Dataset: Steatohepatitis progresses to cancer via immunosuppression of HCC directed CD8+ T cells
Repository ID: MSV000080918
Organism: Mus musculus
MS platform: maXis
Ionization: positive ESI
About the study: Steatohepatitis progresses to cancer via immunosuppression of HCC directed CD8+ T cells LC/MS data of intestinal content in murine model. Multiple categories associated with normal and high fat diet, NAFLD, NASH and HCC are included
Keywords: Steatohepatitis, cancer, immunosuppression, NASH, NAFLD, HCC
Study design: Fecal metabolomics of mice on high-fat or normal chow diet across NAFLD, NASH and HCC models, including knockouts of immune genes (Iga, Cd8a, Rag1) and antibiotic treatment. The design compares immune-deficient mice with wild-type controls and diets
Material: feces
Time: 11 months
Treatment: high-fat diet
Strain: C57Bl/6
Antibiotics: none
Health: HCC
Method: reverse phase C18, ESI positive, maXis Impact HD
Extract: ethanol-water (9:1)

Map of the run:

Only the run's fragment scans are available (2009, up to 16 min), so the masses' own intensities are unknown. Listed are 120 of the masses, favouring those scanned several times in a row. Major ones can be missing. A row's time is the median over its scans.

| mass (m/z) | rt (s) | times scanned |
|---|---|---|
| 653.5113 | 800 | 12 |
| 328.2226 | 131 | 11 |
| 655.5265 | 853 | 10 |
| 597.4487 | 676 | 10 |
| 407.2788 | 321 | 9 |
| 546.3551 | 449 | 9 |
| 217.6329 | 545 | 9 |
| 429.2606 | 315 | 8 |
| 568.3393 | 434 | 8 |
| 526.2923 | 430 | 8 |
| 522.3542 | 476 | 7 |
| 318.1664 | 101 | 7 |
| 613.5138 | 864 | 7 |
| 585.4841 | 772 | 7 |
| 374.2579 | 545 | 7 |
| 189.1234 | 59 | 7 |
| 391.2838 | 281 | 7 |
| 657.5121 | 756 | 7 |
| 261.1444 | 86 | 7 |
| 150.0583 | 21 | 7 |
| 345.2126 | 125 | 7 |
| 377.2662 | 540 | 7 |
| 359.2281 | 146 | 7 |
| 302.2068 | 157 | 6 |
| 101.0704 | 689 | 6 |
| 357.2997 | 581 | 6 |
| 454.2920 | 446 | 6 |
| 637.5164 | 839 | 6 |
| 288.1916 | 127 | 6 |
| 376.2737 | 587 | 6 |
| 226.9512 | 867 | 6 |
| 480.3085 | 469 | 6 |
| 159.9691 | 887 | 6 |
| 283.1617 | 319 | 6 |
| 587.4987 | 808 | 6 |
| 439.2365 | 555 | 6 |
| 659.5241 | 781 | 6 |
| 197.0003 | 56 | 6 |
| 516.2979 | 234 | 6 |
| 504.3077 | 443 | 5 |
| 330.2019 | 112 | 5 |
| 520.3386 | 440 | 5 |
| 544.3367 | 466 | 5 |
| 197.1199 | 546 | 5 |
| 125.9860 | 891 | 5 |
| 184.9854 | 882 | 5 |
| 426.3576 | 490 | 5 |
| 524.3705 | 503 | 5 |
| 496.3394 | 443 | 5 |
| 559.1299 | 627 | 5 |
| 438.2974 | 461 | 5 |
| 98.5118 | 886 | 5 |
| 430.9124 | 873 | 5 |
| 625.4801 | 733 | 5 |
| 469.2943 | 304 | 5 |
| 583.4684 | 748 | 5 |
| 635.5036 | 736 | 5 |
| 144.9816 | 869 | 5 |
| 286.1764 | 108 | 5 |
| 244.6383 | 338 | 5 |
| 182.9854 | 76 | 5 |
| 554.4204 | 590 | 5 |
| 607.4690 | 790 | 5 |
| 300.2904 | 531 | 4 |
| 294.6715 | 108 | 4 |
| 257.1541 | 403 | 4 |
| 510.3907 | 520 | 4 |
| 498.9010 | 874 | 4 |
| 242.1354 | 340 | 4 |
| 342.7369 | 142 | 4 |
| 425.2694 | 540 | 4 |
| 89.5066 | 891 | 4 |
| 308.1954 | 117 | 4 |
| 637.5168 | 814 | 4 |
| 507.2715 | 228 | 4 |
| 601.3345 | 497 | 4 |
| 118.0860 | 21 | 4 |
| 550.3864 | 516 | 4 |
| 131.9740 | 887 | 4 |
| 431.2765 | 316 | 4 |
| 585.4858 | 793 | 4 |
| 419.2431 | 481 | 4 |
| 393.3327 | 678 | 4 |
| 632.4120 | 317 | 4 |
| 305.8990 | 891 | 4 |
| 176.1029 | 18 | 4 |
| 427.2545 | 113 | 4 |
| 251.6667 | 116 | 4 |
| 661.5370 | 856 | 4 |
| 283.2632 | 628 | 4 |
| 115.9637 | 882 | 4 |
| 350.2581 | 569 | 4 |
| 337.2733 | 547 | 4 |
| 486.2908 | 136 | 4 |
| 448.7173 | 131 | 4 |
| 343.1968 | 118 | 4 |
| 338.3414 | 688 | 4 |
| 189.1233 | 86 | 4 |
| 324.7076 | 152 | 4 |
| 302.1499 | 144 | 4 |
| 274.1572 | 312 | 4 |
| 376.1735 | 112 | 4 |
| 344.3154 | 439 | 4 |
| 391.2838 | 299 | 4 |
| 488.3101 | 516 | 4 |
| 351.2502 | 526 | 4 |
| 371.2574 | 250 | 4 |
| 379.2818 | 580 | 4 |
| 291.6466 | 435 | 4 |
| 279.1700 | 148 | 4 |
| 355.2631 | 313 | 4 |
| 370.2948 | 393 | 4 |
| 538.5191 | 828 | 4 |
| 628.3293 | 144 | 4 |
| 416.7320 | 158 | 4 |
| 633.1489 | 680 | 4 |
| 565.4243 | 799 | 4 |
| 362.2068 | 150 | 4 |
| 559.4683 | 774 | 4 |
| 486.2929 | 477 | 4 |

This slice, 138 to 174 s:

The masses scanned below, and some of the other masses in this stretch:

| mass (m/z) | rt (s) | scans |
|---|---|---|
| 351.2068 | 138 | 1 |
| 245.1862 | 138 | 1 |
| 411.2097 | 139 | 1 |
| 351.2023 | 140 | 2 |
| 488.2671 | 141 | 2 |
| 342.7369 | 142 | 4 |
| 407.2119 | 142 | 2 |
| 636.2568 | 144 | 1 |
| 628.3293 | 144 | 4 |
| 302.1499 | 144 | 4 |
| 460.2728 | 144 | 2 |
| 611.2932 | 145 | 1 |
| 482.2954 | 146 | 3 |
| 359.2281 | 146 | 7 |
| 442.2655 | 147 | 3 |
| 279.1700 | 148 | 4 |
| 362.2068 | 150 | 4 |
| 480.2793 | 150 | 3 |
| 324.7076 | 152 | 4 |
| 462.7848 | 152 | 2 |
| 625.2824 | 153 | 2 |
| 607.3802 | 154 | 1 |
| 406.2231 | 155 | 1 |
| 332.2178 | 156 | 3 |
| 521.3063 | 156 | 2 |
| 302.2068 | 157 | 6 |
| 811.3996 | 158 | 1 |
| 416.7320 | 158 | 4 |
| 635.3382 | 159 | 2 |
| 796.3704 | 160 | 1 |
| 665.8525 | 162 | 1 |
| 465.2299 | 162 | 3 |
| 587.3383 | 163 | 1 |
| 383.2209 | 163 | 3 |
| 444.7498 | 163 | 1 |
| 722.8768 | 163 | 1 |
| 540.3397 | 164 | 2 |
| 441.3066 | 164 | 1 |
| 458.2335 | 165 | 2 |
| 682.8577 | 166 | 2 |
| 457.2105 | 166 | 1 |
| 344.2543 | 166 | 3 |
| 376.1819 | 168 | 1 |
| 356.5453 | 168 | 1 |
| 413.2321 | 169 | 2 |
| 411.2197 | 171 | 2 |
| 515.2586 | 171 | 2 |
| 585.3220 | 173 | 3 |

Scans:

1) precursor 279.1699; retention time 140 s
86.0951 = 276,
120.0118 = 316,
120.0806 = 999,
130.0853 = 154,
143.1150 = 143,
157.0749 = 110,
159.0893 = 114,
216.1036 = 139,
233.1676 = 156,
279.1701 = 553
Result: Ion C15H23N2O3+, likely [M+H]+ of C15H22N2O3; structure open.
Fragment ions:
m/z 120.0806 C8H10N+
m/z 130.0853 C6H12NO2+
m/z 279.1701 C15H23N2O3+ (precursor)

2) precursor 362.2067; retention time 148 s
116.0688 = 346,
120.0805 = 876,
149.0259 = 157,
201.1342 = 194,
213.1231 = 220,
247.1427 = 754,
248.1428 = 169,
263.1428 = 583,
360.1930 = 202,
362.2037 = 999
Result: Small ions: 120.0805 C8H10N+. Commonly read as 120.0805 (phenylalanine immonium), though other structures fit. Formula candidates: C19H28N3O4+, score 0.08. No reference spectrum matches.

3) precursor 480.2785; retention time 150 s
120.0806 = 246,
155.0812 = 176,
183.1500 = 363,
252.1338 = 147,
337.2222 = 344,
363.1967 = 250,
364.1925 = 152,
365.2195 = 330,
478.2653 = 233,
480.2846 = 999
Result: Small ions: 155.0812 C7H11N2O2+, 120.0806 C8H10N+. Commonly read as 120.0806 (phenylalanine immonium), though other structures fit. No formula scored well. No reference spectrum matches.

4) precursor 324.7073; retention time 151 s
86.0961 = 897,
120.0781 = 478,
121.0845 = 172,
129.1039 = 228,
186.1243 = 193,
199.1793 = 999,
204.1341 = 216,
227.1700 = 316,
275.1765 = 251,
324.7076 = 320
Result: Small ions: 86.0961 C5H12N+. Commonly read as 86.0961 (leucine or isoleucine immonium), though other structures fit. No formula scored well. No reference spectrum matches.

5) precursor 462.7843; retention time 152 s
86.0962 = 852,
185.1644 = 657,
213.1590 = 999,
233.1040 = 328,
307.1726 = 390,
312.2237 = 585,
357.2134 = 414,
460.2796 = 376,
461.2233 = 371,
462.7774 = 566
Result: Small ions: 86.0962 C5H12N+. Commonly read as 86.0962 (leucine or isoleucine immonium), though other structures fit. No formula scored well. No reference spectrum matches.

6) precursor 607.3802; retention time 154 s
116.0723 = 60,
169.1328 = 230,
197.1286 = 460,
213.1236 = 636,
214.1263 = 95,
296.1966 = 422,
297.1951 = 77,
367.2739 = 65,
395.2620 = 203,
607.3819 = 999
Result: [M+H]+ of C30H50N6O7; a weak lead is CC(C)C(NC(=O)C1CCCN1)C(=O)NC(C(=O)NC(C(=O)N1CCCC1C(=O)N1CCCC1C(=O)O)C(C)C)C(C)C or something close to it. Likely class: Polypeptides.
Fragment ions:
m/z 169.1328 C9H17N2O+
m/z 197.1286 C10H17N2O2+
m/z 213.1236 C10H17N2O3+
m/z 296.1966 C15H26N3O3+
m/z 297.1951 C19H25N2O+
m/z 367.2739 C24H35N2O+
m/z 607.3819 C30H51N6O7+ (precursor)

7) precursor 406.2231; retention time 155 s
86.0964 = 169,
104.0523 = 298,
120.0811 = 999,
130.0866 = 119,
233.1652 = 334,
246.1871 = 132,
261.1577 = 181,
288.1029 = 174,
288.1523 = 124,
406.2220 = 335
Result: Small ions: 130.0866 C6H12NO2+, 120.0811 C8H10N+, 86.0964 C5H12N+. Commonly read as 120.0811 (phenylalanine immonium), 86.0964 (leucine or isoleucine immonium), though other structures fit. No formula scored well. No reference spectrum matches.

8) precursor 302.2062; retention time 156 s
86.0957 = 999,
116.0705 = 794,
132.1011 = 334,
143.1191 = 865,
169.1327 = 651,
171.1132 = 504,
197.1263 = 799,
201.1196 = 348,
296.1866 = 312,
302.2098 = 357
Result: The ion is C14H28N3O4+. This scan alone may not settle the call.

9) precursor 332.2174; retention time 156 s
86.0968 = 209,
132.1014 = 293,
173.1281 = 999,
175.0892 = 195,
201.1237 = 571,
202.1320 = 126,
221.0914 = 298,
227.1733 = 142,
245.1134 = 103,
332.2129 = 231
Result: Ion C15H30N3O5+, likely [M+H]+ of C15H29N3O5; structure open.
Fragment ions:
m/z 86.0968 C5H12N+
m/z 132.1014 C6H14NO2+
m/z 173.1281 C8H17N2O2+
m/z 201.1237 C9H17N2O3+
m/z 245.1134 C10H17N2O5+
Structure candidates for C15H29N3O5 [M+H]+, most likely first:
Ser-Leu-Leu, CC(C)CC(NC(=O)C(CC(C)C)NC(=O)C(N)CO)C(=O)O (0.22)
Ser-Ile-Ile, CCC(C)C(NC(=O)C(NC(=O)C(N)CO)C(C)CC)C(=O)O (0.12)
Ser-Ile-Leu, CCC(C)C(NC(=O)C(N)CO)C(=O)NC(CC(C)C)C(=O)O (0.10)
Ser-Leu-Ile, CCC(C)C(NC(=O)C(CC(C)C)NC(=O)C(N)CO)C(=O)O (0.06)
Thr-Val-Leu, CC(C)CC(NC(=O)C(NC(=O)C(N)C(C)O)C(C)C)C(=O)O (0.05)
something else (0.45)

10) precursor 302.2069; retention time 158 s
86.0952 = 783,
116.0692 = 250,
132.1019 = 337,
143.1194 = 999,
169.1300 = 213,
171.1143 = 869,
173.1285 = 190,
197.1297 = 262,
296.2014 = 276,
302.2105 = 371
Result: The ion is C14H28N3O4+. This scan alone may not settle the call.

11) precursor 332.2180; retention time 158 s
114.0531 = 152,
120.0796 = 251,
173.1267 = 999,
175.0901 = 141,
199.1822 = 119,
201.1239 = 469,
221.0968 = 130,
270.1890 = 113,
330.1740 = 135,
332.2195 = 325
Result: The ion is C15H30N3O5+. This scan alone may not settle the call. Some main peaks are unassigned, so the spectrum may be mixed.

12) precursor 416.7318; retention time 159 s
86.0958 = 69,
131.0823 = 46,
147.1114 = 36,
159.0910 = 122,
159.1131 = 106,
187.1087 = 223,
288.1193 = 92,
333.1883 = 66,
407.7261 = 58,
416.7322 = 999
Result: Small ions: 159.0910 C10H11N2+, 86.0958 C5H12N+. Commonly read as 159.0910 (tryptophan immonium), 86.0958 (leucine or isoleucine immonium), though other structures fit. No formula scored well. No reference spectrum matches.

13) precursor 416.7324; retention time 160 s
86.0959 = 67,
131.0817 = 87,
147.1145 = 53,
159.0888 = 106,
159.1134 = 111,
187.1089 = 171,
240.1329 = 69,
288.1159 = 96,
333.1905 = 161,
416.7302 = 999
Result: Small ions: 86.0959 C5H12N+. Commonly read as 86.0959 (leucine or isoleucine immonium), though other structures fit. No formula scored well. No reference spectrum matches.

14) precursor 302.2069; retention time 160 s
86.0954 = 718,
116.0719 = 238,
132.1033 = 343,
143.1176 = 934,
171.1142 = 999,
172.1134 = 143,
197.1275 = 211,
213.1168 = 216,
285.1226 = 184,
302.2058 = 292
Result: The ion is C14H28N3O4+. This scan alone may not settle the call.

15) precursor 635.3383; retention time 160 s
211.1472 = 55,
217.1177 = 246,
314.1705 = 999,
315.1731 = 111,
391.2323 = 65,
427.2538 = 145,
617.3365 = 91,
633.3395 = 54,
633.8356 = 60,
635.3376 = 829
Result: Ion C30H47N6O9+, likely [M+H]+ of C30H46N6O9; structure open.
Fragment ions:
m/z 211.1472 C16H19+
m/z 217.1177 C9H17N2O4+
m/z 314.1705 C14H24N3O5+
m/z 427.2538 C20H35N4O6+
m/z 635.3376 C30H47N6O9+ (precursor)

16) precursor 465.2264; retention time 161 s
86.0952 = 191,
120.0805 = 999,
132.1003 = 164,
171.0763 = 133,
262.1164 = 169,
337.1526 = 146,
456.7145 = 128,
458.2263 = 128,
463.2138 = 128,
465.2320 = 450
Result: Small ions: 171.0763 C7H11N2O3+, 120.0805 C8H10N+. Commonly read as 120.0805 (phenylalanine immonium), though other structures fit. No formula scored well. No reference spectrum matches.

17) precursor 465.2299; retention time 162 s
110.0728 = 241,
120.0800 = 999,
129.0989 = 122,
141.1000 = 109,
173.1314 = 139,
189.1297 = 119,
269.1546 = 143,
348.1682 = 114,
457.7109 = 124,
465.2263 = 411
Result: Small ions: 173.1314 C13H17+, 120.0800 C8H10N+. Commonly read as 120.0800 (phenylalanine immonium), though other structures fit. No formula scored well. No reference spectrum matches.

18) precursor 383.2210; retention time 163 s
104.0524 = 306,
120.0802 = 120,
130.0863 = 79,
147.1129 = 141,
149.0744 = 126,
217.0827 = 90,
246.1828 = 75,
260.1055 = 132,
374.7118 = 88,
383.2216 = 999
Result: Small ions: 147.1129 C6H15N2O2+, 130.0863 C6H12NO2+, 120.0802 C8H10N+. Commonly read as 120.0802 (phenylalanine immonium), though other structures fit. No formula scored well. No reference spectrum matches.

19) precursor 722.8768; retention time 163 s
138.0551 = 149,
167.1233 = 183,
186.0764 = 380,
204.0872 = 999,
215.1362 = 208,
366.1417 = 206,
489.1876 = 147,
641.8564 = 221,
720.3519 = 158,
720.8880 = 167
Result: Small ions: 138.0551 C7H8NO2+. No formula scored well. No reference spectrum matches.

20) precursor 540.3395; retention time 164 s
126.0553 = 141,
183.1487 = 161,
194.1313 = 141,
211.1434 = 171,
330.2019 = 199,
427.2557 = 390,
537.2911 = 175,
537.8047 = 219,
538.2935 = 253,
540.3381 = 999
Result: Tentative composition C26H46N5O7+. This scan alone may not settle the call.

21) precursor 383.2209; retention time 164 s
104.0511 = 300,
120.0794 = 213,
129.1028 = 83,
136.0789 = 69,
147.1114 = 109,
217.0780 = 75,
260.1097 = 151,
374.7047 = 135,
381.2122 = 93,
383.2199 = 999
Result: No formula scored well. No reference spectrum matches.

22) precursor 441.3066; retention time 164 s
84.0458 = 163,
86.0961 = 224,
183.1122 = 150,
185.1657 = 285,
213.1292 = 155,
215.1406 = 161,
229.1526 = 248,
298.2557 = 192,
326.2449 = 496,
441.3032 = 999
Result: Small ions: 86.0961 C5H12N+. Commonly read as 86.0961 (leucine or isoleucine immonium), though other structures fit. No formula scored well. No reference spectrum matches.

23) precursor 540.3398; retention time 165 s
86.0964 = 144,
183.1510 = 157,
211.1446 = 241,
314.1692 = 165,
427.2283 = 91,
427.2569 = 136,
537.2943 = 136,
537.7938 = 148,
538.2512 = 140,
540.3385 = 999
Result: Tentative composition C26H46N5O7+. This scan alone may not settle the call.

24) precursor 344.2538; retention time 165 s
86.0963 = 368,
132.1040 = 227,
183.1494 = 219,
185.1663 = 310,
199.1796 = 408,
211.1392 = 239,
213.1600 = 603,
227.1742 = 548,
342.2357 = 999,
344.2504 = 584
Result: Small ions: 86.0963 C5H12N+. Commonly read as 86.0963 (leucine or isoleucine immonium), though other structures fit. No formula scored well. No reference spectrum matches.

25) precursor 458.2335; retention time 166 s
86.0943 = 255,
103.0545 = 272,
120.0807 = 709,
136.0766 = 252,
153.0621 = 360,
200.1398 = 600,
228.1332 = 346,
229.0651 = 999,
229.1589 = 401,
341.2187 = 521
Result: Small ions: 120.0807 C8H10N+, 103.0545 C8H7+. Commonly read as 120.0807 (phenylalanine immonium), though other structures fit. No formula scored well. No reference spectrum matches.

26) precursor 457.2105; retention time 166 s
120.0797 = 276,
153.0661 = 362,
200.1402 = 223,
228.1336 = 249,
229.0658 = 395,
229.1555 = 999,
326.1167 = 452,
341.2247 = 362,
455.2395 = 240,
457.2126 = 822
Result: Tentative composition C20H33N4O6S+. This ion alone may not settle the call.
Fragment ions:
m/z 120.0797 C8H10N+
m/z 153.0661 C7H9N2O2+
m/z 228.1336 C10H18N3O3+
m/z 229.0658 C12H11N3S+•
m/z 326.1167 C14H20N3O4S+
m/z 341.2247 C18H33N2O2S+
m/z 457.2126 C20H33N4O6S+ (precursor)

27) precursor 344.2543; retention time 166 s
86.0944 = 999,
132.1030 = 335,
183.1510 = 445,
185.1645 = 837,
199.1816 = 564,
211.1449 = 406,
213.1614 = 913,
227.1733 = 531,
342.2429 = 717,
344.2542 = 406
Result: The ion is C17H34N3O4+. This scan alone may not settle the call.

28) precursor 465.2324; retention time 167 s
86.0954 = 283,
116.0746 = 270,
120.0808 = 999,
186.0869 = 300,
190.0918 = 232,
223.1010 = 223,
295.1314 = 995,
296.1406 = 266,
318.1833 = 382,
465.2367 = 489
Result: Small ions: 120.0808 C8H10N+. Commonly read as 120.0808 (phenylalanine immonium), though other structures fit. No formula scored well. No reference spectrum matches.

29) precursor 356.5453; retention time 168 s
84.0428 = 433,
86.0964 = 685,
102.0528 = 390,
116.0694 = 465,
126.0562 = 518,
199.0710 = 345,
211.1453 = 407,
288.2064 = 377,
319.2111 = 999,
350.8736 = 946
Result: Small ions: 86.0964 C5H12N+. Commonly read as 86.0964 (leucine or isoleucine immonium), though other structures fit. No formula scored well. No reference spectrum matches.

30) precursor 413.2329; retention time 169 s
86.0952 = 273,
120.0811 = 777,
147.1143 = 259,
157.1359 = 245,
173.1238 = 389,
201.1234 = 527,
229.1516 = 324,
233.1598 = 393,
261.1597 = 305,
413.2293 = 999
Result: Small ions: 120.0811 C8H10N+. Commonly read as 120.0811 (phenylalanine immonium), though other structures fit. No formula scored well. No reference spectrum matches.

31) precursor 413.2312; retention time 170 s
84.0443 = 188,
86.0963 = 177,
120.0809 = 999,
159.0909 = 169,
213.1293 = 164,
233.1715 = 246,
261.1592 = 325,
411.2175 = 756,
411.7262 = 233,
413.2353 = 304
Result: Small ions: 159.0909 C10H11N2+, 120.0809 C8H10N+, 86.0963 C5H12N+, 84.0443 C4H6NO+. Commonly read as 159.0909 (tryptophan immonium), 120.0809 (phenylalanine immonium), 86.0963 (leucine or isoleucine immonium), though other structures fit. No formula scored well. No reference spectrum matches.

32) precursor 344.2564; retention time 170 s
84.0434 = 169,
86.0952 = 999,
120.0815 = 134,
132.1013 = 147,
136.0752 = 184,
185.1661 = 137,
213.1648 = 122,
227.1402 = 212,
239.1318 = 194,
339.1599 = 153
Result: Small ions: 136.0752 C8H10NO+. Commonly read as 136.0752 (tyrosine immonium), though other structures fit. No formula scored well. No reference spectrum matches.

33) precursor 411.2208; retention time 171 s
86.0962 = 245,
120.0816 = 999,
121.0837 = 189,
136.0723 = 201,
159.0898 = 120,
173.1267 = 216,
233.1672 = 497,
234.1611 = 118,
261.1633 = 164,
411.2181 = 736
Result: Small ions: 86.0962 C5H12N+. Commonly read as 86.0962 (leucine or isoleucine immonium), though other structures fit. No formula scored well. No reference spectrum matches.

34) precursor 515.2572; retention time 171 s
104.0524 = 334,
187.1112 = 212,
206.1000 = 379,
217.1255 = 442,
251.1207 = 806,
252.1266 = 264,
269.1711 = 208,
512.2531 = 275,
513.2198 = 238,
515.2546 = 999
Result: Formula candidates: C28H39N2O5S+, score 0.14. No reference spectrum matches.

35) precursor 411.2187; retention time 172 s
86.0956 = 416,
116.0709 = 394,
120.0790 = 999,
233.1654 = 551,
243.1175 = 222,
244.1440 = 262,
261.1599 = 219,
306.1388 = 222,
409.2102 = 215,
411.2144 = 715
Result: Small ions: 116.0709 C5H10NO2+, 86.0956 C5H12N+. Commonly read as 86.0956 (leucine or isoleucine immonium), though other structures fit. No formula scored well. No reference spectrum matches.

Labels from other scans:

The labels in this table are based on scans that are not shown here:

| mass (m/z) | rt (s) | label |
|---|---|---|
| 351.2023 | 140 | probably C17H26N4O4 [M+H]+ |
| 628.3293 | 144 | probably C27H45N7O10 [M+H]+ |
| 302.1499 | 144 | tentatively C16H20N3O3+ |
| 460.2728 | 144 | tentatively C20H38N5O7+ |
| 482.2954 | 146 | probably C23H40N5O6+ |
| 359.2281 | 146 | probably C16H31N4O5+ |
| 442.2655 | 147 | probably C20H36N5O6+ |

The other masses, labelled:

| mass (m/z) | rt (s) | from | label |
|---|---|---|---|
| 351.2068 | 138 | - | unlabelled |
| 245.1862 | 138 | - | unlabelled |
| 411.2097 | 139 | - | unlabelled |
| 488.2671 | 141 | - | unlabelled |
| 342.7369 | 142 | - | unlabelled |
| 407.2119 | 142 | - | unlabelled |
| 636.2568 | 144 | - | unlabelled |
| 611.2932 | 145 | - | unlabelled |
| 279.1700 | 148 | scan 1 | probably C15H22N2O3 [M+H]+ |
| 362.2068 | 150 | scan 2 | unlabelled |
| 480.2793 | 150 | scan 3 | unlabelled |
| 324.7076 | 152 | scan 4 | unlabelled |
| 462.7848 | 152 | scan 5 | unlabelled |
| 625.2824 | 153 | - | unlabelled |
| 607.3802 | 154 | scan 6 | tentatively CC(C)C(NC(=O)C1CCCN1)C(=O)NC(C(=O)NC(C(=O)N1CCCC1C(=O)N1CCCC1C(=O)O)C(C)C)C(C)C or an isomer, C30H50N6O7 [M+H]+ |
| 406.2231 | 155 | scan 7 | unlabelled |
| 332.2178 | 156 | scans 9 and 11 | probably C15H29N3O5 [M+H]+ |
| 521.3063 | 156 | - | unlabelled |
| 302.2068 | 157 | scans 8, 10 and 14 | probably C14H28N3O4+ |
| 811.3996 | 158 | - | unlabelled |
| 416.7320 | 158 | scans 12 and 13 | unlabelled |
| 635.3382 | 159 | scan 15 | probably C30H46N6O9 [M+H]+ |
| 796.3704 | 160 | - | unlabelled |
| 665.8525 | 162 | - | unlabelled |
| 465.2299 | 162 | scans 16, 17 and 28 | unlabelled |
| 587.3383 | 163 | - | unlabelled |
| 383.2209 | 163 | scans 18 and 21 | unlabelled |
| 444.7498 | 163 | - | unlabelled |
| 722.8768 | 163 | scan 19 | unlabelled |
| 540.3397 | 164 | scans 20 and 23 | tentatively C26H46N5O7+ |
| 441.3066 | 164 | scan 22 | unlabelled |
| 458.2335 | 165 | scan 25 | unlabelled |
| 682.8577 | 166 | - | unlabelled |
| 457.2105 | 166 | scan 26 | tentatively C20H33N4O6S+ |
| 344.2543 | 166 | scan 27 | probably C17H34N3O4+ |
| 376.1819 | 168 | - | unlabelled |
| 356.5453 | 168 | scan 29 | unlabelled |
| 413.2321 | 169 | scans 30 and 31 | unlabelled |
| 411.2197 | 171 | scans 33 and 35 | unlabelled |
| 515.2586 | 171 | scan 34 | unlabelled |
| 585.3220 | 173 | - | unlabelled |